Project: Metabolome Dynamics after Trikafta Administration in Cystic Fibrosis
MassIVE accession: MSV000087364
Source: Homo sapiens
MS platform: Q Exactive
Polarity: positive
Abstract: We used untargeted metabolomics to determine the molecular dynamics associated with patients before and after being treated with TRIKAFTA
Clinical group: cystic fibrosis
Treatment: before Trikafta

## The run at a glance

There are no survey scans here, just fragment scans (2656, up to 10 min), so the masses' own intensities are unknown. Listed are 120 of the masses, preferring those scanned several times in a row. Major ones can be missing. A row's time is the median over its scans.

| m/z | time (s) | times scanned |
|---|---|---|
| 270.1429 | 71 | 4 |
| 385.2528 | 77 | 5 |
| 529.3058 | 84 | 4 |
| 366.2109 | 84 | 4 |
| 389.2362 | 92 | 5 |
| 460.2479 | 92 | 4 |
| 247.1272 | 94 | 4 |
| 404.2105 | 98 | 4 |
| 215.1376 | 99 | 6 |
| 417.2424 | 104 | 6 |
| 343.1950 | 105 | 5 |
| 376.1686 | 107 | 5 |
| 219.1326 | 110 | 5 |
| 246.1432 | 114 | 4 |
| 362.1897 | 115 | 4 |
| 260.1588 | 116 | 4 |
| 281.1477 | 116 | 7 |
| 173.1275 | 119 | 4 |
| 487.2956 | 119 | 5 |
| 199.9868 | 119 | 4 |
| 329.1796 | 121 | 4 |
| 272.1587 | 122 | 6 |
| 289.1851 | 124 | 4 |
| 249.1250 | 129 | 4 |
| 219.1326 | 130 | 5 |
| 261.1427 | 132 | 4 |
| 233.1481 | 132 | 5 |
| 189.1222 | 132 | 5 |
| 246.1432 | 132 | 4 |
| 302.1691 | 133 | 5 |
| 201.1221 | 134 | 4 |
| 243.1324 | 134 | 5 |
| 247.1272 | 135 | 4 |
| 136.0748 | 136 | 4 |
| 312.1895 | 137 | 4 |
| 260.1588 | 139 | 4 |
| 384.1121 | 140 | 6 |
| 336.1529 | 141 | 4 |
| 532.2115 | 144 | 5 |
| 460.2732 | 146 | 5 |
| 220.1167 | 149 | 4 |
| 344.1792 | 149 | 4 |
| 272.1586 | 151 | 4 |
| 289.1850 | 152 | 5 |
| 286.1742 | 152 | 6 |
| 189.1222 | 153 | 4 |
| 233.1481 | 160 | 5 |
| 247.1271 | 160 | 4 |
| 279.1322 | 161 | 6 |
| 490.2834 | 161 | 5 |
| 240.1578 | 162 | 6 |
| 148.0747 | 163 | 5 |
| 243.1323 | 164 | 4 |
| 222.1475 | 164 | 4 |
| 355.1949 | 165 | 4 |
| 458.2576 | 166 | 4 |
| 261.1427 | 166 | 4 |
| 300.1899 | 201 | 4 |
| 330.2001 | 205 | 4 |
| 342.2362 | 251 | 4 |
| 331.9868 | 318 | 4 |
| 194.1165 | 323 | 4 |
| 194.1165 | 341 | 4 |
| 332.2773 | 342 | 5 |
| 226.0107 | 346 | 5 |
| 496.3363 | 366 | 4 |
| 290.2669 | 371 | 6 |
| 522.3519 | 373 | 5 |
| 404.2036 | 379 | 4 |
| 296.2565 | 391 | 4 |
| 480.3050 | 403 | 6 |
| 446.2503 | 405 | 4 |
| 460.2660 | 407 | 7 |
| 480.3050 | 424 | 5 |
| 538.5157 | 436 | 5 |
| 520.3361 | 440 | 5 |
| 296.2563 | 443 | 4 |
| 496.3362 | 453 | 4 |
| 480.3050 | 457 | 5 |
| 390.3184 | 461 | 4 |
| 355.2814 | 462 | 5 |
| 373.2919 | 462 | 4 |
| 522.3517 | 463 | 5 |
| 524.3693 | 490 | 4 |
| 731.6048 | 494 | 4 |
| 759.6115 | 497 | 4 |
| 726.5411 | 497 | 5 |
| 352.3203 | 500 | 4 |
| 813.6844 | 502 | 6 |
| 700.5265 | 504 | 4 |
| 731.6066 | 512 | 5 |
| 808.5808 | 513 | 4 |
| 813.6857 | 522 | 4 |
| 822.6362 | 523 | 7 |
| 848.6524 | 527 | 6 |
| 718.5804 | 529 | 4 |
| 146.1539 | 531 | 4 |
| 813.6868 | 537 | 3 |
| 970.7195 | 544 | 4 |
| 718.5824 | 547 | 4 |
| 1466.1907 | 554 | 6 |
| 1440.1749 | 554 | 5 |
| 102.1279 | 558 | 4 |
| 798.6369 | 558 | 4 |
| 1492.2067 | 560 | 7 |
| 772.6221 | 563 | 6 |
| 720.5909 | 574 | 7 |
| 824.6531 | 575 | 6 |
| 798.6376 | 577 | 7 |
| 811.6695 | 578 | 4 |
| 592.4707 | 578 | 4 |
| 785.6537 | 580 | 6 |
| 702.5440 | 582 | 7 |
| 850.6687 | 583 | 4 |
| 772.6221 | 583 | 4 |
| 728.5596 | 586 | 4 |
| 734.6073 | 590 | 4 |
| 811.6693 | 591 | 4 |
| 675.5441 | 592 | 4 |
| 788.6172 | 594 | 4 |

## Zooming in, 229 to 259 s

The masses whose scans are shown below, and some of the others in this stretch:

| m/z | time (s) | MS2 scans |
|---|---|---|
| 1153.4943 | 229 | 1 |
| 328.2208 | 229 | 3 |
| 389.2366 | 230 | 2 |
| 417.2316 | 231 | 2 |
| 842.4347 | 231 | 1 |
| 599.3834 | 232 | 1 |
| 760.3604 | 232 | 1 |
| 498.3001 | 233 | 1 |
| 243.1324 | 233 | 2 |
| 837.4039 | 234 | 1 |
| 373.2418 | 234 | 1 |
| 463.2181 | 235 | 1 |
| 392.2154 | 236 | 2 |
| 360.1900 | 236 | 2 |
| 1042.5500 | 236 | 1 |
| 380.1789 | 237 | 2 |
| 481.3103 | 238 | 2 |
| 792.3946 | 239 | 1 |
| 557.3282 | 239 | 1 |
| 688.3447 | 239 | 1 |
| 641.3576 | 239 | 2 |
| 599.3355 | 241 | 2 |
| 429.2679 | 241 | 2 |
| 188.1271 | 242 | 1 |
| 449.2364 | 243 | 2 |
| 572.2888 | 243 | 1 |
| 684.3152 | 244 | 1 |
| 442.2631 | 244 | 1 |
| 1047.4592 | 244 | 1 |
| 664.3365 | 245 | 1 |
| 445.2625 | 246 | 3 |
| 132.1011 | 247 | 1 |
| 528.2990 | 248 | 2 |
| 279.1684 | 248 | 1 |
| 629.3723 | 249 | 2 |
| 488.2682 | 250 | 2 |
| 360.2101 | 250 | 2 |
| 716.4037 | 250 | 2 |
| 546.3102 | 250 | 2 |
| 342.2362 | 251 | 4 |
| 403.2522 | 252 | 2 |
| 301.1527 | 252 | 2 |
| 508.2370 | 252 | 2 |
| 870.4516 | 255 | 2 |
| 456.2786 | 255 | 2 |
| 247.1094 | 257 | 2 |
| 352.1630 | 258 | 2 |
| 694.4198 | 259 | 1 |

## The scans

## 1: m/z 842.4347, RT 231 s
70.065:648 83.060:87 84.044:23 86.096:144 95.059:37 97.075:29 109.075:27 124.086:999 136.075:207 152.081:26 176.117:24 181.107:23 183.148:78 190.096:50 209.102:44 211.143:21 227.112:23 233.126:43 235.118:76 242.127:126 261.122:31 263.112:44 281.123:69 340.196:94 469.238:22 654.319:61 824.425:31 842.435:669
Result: Likely formula C40H59N9O11 ([M+H]+, ion C40H60N9O11+). (p = 0.80).
Peak formulas, by exact mass:
70.065 C4H8N+
83.060 C4H7N2+
86.096 C5H12N+
124.086 C6H10N3+
136.075 C8H10NO+
183.148 C10H19N2O+
190.096 C10H12N3O+
209.102 C9H13N4O2+
233.126 C13H17N2O2+
235.118 C11H15N4O2+
242.127 C14H16N3O+
263.112 C12H15N4O3+
842.435 precursor

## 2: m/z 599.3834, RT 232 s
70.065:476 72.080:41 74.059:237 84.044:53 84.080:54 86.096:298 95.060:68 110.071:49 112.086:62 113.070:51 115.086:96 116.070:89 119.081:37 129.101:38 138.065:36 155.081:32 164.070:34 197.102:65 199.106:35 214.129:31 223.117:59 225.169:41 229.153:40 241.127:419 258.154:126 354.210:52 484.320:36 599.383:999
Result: Likely formula C27H50N8O7 ([M+H]+, ion C27H51N8O7+). (p = 0.88).
Peak formulas, by exact mass:
70.065 C4H8N+
72.080 C4H10N+
74.059 C3H8NO+
84.044 C4H6NO+
84.080 C5H10N+
86.096 C5H12N+
95.060 C5H7N2+
110.071 C5H8N3+
112.086 C5H10N3+
113.070 C5H9N2O+
115.086 C5H11N2O+
116.070 C5H10NO2+
119.081 C4H11N2O2+
129.101 C6H13N2O+
138.065 C6H8N3O+
155.081 C7H11N2O2+
164.070 C9H10NO2+
197.102 C8H13N4O2+
199.106 C9H15N2O3+
214.129 C8H16N5O2+
223.117 C10H15N4O2+
225.169 C11H21N4O+
229.153 C11H21N2O3+
258.154 C10H20N5O3+
484.320 C22H42N7O5+
599.383 precursor

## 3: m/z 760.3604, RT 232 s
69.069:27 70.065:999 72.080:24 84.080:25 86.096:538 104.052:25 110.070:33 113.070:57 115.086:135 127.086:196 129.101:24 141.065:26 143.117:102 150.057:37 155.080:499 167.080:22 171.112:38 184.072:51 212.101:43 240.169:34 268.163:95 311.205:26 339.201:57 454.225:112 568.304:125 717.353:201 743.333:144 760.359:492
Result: Likely formula C31H53N9O11S ([M+H]+, ion C31H54N9O11S+). (p = 0.74).
Peak formulas, by exact mass:
70.065 C4H8N+
86.096 C5H12N+
113.070 C5H9N2O+
115.086 C5H11N2O+
127.086 C6H11N2O+
143.117 C7H15N2O+
155.080 C7H11N2O2+
212.101 C9H14N3O3+
717.353 C30H53N8O10S+ (loss of HNCO)
743.333 C31H51N8O11S+ (loss of NH3)
760.359 precursor

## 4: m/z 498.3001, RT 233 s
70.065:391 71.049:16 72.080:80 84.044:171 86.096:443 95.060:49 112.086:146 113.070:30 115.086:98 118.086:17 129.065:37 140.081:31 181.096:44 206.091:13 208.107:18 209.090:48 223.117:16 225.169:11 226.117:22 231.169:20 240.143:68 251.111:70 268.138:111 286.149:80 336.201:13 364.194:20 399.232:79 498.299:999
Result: Likely formula C22H39N7O6 ([M+H]+, ion C22H40N7O6+). (p = 0.87).
Peak formulas, by exact mass:
70.065 C4H8N+
72.080 C4H10N+
84.044 C4H6NO+
86.096 C5H12N+
95.060 C5H7N2+
112.086 C5H10N3+
113.070 C5H9N2O+
115.086 C5H11N2O+
129.065 C5H9N2O2+
140.081 C6H10N3O+
181.096 C9H13N2O2+
208.107 C10H14N3O2+
209.090 C10H13N2O3+
226.117 C10H16N3O3+
231.169 C11H23N2O3+
251.111 C11H15N4O3+
268.138 C11H18N5O3+
286.149 C11H20N5O4+
364.194 C17H26N5O4+
399.232 C17H31N6O5+ (loss of C5H9NO)
498.299 precursor
Ranked candidates for C22H39N7O6 [M+H]+:
CC(C)CC(NC(=O)C(CCCNC(=N)N)NC(=O)C1CCC(=O)N1)C(=O)NC(C(=O)O)C(C)C (in silico) (12%)
not listed (88%)

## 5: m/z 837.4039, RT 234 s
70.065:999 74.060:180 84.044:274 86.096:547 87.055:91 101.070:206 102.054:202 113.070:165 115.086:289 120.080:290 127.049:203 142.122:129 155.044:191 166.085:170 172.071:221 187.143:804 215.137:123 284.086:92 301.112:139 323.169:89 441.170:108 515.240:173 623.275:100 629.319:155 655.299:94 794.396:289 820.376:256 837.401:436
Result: Tentative composition C36H57N10O13+. (p = 0.69).
Peak formulas, by exact mass:
70.065 C4H8N+
74.060 C3H8NO+
84.044 C4H6NO+
86.096 C5H12N+
87.055 C3H7N2O+
101.070 C4H9N2O+
102.054 C4H8NO2+
113.070 C5H9N2O+
115.086 C5H11N2O+
120.080 C8H10N+
127.049 C5H7N2O2+
142.122 C8H16NO+
155.044 C6H7N2O3+
166.085 C9H12NO2+
172.071 C6H10N3O3+
187.143 C9H19N2O2+
215.137 C10H19N2O3+
794.396 C35H56N9O12+ (loss of HNCO)
820.376 C36H54N9O13+ (loss of NH3)
837.401 precursor

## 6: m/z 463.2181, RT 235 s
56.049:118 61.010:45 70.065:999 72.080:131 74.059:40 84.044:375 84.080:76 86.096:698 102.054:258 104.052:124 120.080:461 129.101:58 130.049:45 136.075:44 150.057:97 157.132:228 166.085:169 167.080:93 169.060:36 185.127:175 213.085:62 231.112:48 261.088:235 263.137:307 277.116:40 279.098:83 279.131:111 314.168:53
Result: Low-mass fragments fit 157.132 C8H17N2O+, 120.080 C8H10N+, 102.054 C4H8NO2+, 86.096 C5H12N+, 84.080 C5H10N+, 84.044 C4H6NO+, 72.080 C4H10N+, 70.065 C4H8N+, 56.049 C3H6N+. Commonly read as 120.080 (phenylalanine immonium), 86.096 (leucine or isoleucine immonium), 84.044 (glutamate or glutamine fragment), though other structures fit. No formula scored well. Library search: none.

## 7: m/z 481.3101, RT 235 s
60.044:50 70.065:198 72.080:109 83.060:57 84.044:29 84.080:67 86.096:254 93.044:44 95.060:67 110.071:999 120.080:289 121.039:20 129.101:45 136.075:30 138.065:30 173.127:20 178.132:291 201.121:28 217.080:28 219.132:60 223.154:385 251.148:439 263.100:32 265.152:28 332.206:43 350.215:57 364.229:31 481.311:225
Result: Likely formula C23H40N6O5 ([M+H]+, ion C23H41N6O5+). (p = 0.95).
Peak formulas, by exact mass:
60.044 C2H6NO+
70.065 C4H8N+
72.080 C4H10N+
83.060 C4H7N2+
84.080 C5H10N+
86.096 C5H12N+
93.044 C5H5N2+
95.060 C5H7N2+
110.071 C5H8N3+
120.080 C8H10N+
129.101 C6H13N2O+
178.132 C10H16N3+
219.132 C9H19N2O4+
251.148 C12H19N4O2+
332.206 C17H26N5O2+
350.215 C17H28N5O3+
481.311 precursor

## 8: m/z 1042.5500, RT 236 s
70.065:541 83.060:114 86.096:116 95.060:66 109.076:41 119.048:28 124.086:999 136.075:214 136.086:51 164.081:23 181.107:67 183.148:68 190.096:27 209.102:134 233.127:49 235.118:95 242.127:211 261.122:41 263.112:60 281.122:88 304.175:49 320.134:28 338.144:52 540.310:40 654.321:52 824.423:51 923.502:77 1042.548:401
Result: Low-mass fragments fit 136.086 C7H10N3+, 136.075 C8H10NO+, 124.086 C6H10N3+, 95.060 C5H7N2+, 86.096 C5H12N+, 83.060 C4H7N2+, 70.065 C4H8N+. Commonly read as 136.075 (tyrosine immonium), 70.065 (proline immonium), though other structures fit. No formula scored well. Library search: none.

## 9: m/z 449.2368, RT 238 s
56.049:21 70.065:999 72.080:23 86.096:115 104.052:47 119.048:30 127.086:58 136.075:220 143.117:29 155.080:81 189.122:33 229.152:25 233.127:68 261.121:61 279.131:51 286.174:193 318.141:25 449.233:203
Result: Likely formula C22H32N4O6 ([M+H]+, ion C22H33N4O6+). (p = 0.99).
Peak formulas, by exact mass:
70.065 C4H8N+
86.096 C5H12N+
127.086 C6H11N2O+
136.075 C8H10NO+
155.080 C7H11N2O2+
233.127 C13H17N2O2+
261.121 C14H17N2O3+
279.131 C14H19N2O4+
286.174 C13H24N3O4+
449.233 precursor
Ranked candidates for C22H32N4O6 [M+H]+:
CCC(C)C(NC(=O)CNC(=O)C1CCCN1C(=O)C(N)Cc1ccc(O)cc1)C(=O)O (15%)
CC(C)CC(NC(=O)CNC(=O)C1CCCN1C(=O)C(N)Cc1ccc(O)cc1)C(=O)O (in silico) (4%)
not listed (81%)

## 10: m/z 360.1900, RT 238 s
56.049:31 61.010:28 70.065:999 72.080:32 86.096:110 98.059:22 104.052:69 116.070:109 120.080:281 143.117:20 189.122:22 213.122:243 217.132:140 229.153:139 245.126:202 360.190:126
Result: [M+H]+ of C19H25N3O4; probably Phe-Pro-Pro, NC(Cc1ccccc1)C(=O)N1CCCC1C(=O)N1CCCC1C(=O)O or a near isomer. (p = 0.72).
Peak formulas, by exact mass:
70.065 C4H8N+
86.096 C5H12N+
116.070 C5H10NO2+
120.080 C8H10N+
213.122 C10H17N2O3+
217.132 C13H17N2O+
229.153 C11H21N2O3+
245.126 C14H17N2O2+
360.190 precursor

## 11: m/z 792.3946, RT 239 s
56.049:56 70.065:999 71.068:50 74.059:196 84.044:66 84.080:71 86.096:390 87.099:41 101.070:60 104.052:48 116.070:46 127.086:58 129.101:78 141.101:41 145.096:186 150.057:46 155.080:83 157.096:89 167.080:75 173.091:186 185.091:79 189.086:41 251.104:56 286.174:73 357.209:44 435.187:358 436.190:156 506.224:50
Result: Likely formula C33H58N8O12S ([M+H]+, ion C33H59N8O12S+). The selected precursor is its M+1 isotope peak. (p = 0.76)

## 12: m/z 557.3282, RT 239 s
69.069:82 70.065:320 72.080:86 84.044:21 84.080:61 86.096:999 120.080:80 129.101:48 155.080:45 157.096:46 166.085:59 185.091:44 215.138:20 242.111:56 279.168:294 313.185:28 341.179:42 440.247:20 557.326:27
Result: Likely formula C25H44N6O8 ([M+H]+, ion C25H45N6O8+). A better scan would help confirm this. (p = 0.78).
Peak formulas, by exact mass:
69.069 C5H9+
70.065 C4H8N+
72.080 C4H10N+
84.080 C5H10N+
86.096 C5H12N+
120.080 C8H10N+
129.101 C6H13N2O+
155.080 C7H11N2O2+
157.096 C7H13N2O2+
166.085 C9H12NO2+
185.091 C8H13N2O3+
242.111 C10H16N3O4+
279.168 C15H23N2O3+
341.179 C15H25N4O5+
557.326 precursor

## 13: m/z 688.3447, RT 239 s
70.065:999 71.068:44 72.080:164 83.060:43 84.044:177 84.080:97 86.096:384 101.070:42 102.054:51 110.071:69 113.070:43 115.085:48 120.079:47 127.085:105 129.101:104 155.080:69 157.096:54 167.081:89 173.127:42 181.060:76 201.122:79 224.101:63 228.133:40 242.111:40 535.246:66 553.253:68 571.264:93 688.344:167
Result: Low-mass fragments fit 167.081 C8H11N2O2+, 155.080 C7H11N2O2+, 102.054 C4H8NO2+, 86.096 C5H12N+, 84.080 C5H10N+, 84.044 C4H6NO+, 72.080 C4H10N+, 70.065 C4H8N+. Commonly read as 86.096 (leucine or isoleucine immonium), 84.044 (glutamate or glutamine fragment), 70.065 (proline immonium), though other structures fit. No formula scored well. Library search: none.

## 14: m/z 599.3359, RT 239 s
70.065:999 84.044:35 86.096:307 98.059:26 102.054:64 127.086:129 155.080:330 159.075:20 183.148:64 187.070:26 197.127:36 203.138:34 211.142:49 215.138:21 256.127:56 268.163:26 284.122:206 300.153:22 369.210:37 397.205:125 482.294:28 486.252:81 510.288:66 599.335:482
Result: Likely formula C27H46N6O9 ([M+H]+, ion C27H47N6O9+). (p = 0.98).
Peak formulas, by exact mass:
70.065 C4H8N+
86.096 C5H12N+
102.054 C4H8NO2+
127.086 C6H11N2O+
155.080 C7H11N2O2+
183.148 C10H19N2O+
211.142 C11H19N2O2+
256.127 C11H18N3O4+
284.122 C12H18N3O5+
397.205 C18H29N4O6+
486.252 C21H36N5O8+
510.288 C24H40N5O7+ (loss of C3H7NO2)
599.335 precursor

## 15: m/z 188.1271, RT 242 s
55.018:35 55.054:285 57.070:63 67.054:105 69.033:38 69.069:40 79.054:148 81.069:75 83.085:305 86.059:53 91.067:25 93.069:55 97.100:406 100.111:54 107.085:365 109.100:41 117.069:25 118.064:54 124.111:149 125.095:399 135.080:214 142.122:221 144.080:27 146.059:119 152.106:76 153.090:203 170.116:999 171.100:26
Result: [M+H]+ of C9H17NO3; best candidate, uncertain: 9-amino-9-oxononanoic acid, NC(=O)CCCCCCCC(=O)O. (p = 0.51).
Peak formulas, by exact mass:
55.054 C4H7+
57.070 C4H9+
67.054 C5H7+
79.054 C6H7+
81.069 C6H9+
83.085 C6H11+
86.059 C4H8NO+
93.069 C7H9+
97.100 C7H13+ (loss of C2H5NO3)
100.111 C6H14N+ (loss of C3H4O3)
107.085 C8H11+
109.100 C8H13+ (loss of CH5NO3)
118.064 C8H8N+
124.111 C8H14N+ (loss of CH2O2 + H2O)
125.095 C8H13O+ (loss of CH5NO2)
135.080 C9H11O+ (loss of 2 H2O + NH3)
142.122 C8H16NO+ (loss of CH2O2)
152.106 C9H14NO+ (loss of 2 H2O)
153.090 C9H13O2+ (loss of H2O + NH3)
170.116 C9H16NO2+ (loss of H2O)
Ranked candidates for C9H17NO3 [M+H]+:
9-amino-9-oxononanoic acid, NC(=O)CCCCCCCC(=O)O (51%)
8-amino-7-oxononanoic acid, CC(N)C(=O)CCCCCC(=O)O (7%)
8-amino-2-methyl-8-oxooctanoic acid, CC(CCCCCC(N)=O)C(=O)O (5%)
not listed (37%)

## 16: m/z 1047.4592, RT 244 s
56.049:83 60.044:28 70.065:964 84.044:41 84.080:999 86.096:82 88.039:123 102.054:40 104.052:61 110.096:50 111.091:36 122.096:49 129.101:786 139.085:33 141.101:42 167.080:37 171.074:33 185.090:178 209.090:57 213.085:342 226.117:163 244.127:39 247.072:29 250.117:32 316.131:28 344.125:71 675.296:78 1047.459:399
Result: Low-mass fragments fit 129.101 C6H13N2O+, 110.096 C7H12N+, 88.039 C3H6NO2+, 86.096 C5H12N+, 84.080 C5H10N+, 70.065 C4H8N+, 56.049 C3H6N+. Commonly read as 84.080 (lysine or pipecolate immonium), 70.065 (proline immonium), though other structures fit. No formula scored well. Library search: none.

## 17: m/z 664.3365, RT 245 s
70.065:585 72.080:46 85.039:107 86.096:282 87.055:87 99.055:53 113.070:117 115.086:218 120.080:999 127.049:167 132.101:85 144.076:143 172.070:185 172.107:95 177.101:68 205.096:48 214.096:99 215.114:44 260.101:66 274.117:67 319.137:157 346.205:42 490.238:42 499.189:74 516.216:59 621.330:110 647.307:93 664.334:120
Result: Precursor loses HNCO to 621.330. Low-mass fragments fit 172.107 C7H14N3O2+, 172.070 C6H10N3O3+, 132.101 C6H14NO2+, 127.049 C5H7N2O2+, 120.080 C8H10N+, 115.086 C5H11N2O+, 113.070 C5H9N2O+, 99.055 C4H7N2O+, 87.055 C3H7N2O+, 86.096 C5H12N+, 85.039 C3H5N2O+, 70.065 C4H8N+. Commonly read as 120.080 (phenylalanine immonium), 86.096 (leucine or isoleucine immonium), 70.065 (proline immonium), though other structures fit. Tentative formulas, best first: C28H50N5O13+, score 0.23. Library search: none.

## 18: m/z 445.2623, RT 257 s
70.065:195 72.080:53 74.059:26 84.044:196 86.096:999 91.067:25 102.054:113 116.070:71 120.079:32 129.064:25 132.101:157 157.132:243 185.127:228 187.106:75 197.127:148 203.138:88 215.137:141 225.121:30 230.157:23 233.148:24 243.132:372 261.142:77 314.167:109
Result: Likely formula C20H36N4O7 ([M+H]+, ion C20H37N4O7+). (p = 0.98).
Peak formulas, by exact mass:
70.065 C4H8N+
72.080 C4H10N+
84.044 C4H6NO+
86.096 C5H12N+
102.054 C4H8NO2+
116.070 C5H10NO2+
132.101 C6H14NO2+
157.132 C8H17N2O+
185.127 C9H17N2O2+
187.106 C8H15N2O3+
197.127 C10H17N2O2+
203.138 C9H19N2O3+
215.137 C10H19N2O3+
243.132 C11H19N2O4+
261.142 C11H21N2O5+
314.167 C14H24N3O5+

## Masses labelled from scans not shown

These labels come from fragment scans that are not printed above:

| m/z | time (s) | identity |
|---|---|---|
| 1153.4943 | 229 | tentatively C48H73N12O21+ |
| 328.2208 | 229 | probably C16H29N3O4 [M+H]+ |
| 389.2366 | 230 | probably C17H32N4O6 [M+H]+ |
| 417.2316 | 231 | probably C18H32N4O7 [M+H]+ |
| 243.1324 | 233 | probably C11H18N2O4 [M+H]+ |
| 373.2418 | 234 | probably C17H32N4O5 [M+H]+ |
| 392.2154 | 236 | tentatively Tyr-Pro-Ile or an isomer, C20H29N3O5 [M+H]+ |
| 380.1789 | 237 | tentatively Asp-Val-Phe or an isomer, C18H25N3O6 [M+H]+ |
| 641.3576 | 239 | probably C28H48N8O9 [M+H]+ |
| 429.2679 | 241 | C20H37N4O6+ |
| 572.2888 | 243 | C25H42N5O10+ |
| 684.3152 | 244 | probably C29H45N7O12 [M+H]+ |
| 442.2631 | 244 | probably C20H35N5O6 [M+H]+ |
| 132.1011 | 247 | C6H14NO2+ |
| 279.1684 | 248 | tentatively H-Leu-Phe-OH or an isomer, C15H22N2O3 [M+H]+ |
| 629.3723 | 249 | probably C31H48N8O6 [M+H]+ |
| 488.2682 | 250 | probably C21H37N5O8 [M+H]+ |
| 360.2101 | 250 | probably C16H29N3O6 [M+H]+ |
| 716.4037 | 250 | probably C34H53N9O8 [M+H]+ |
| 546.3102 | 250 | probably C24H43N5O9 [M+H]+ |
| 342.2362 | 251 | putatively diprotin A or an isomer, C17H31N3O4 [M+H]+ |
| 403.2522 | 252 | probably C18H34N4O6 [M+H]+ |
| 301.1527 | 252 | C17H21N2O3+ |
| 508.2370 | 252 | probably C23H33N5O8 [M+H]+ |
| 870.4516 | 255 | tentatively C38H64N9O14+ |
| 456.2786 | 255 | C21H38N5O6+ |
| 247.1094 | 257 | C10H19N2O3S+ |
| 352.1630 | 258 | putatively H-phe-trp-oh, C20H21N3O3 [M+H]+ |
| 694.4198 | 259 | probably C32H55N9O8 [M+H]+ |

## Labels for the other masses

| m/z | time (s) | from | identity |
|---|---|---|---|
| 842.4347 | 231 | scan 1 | probably C40H59N9O11 [M+H]+ |
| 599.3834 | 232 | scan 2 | probably C27H50N8O7 [M+H]+ |
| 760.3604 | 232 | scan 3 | probably C31H53N9O11S [M+H]+ |
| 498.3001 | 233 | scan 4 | probably C22H39N7O6 [M+H]+ |
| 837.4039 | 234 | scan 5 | tentatively C36H57N10O13+ |
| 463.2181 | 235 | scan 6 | not assigned |
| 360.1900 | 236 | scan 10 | likely Phe-Pro-Pro or an isomer, C19H25N3O4 [M+H]+ |
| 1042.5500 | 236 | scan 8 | not assigned |
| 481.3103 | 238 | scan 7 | probably C23H40N6O5 [M+H]+ |
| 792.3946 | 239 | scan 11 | perhaps an isotope peak of C33H59N8O12S+ |
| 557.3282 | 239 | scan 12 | probably C25H44N6O8 [M+H]+ |
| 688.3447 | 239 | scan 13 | not assigned |
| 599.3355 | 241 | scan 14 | probably C27H46N6O9 [M+H]+ |
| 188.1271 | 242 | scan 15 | tentatively 9-amino-9-oxononanoic acid, C9H17NO3 [M+H]+ |
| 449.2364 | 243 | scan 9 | probably C22H32N4O6 [M+H]+ |
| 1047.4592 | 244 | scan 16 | not assigned |
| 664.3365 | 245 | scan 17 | not assigned |
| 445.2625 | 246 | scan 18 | probably C20H36N4O7 [M+H]+ |
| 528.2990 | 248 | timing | probably [M+H-H2O]+ of the molecule that gives 546.3102 (C24H43N5O9) |

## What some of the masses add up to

- At 250 s, 2 masses probably come from one molecule, C24H43N5O9: 546.3102 [M+H]+ and 528.2990 [M+H-H2O]+.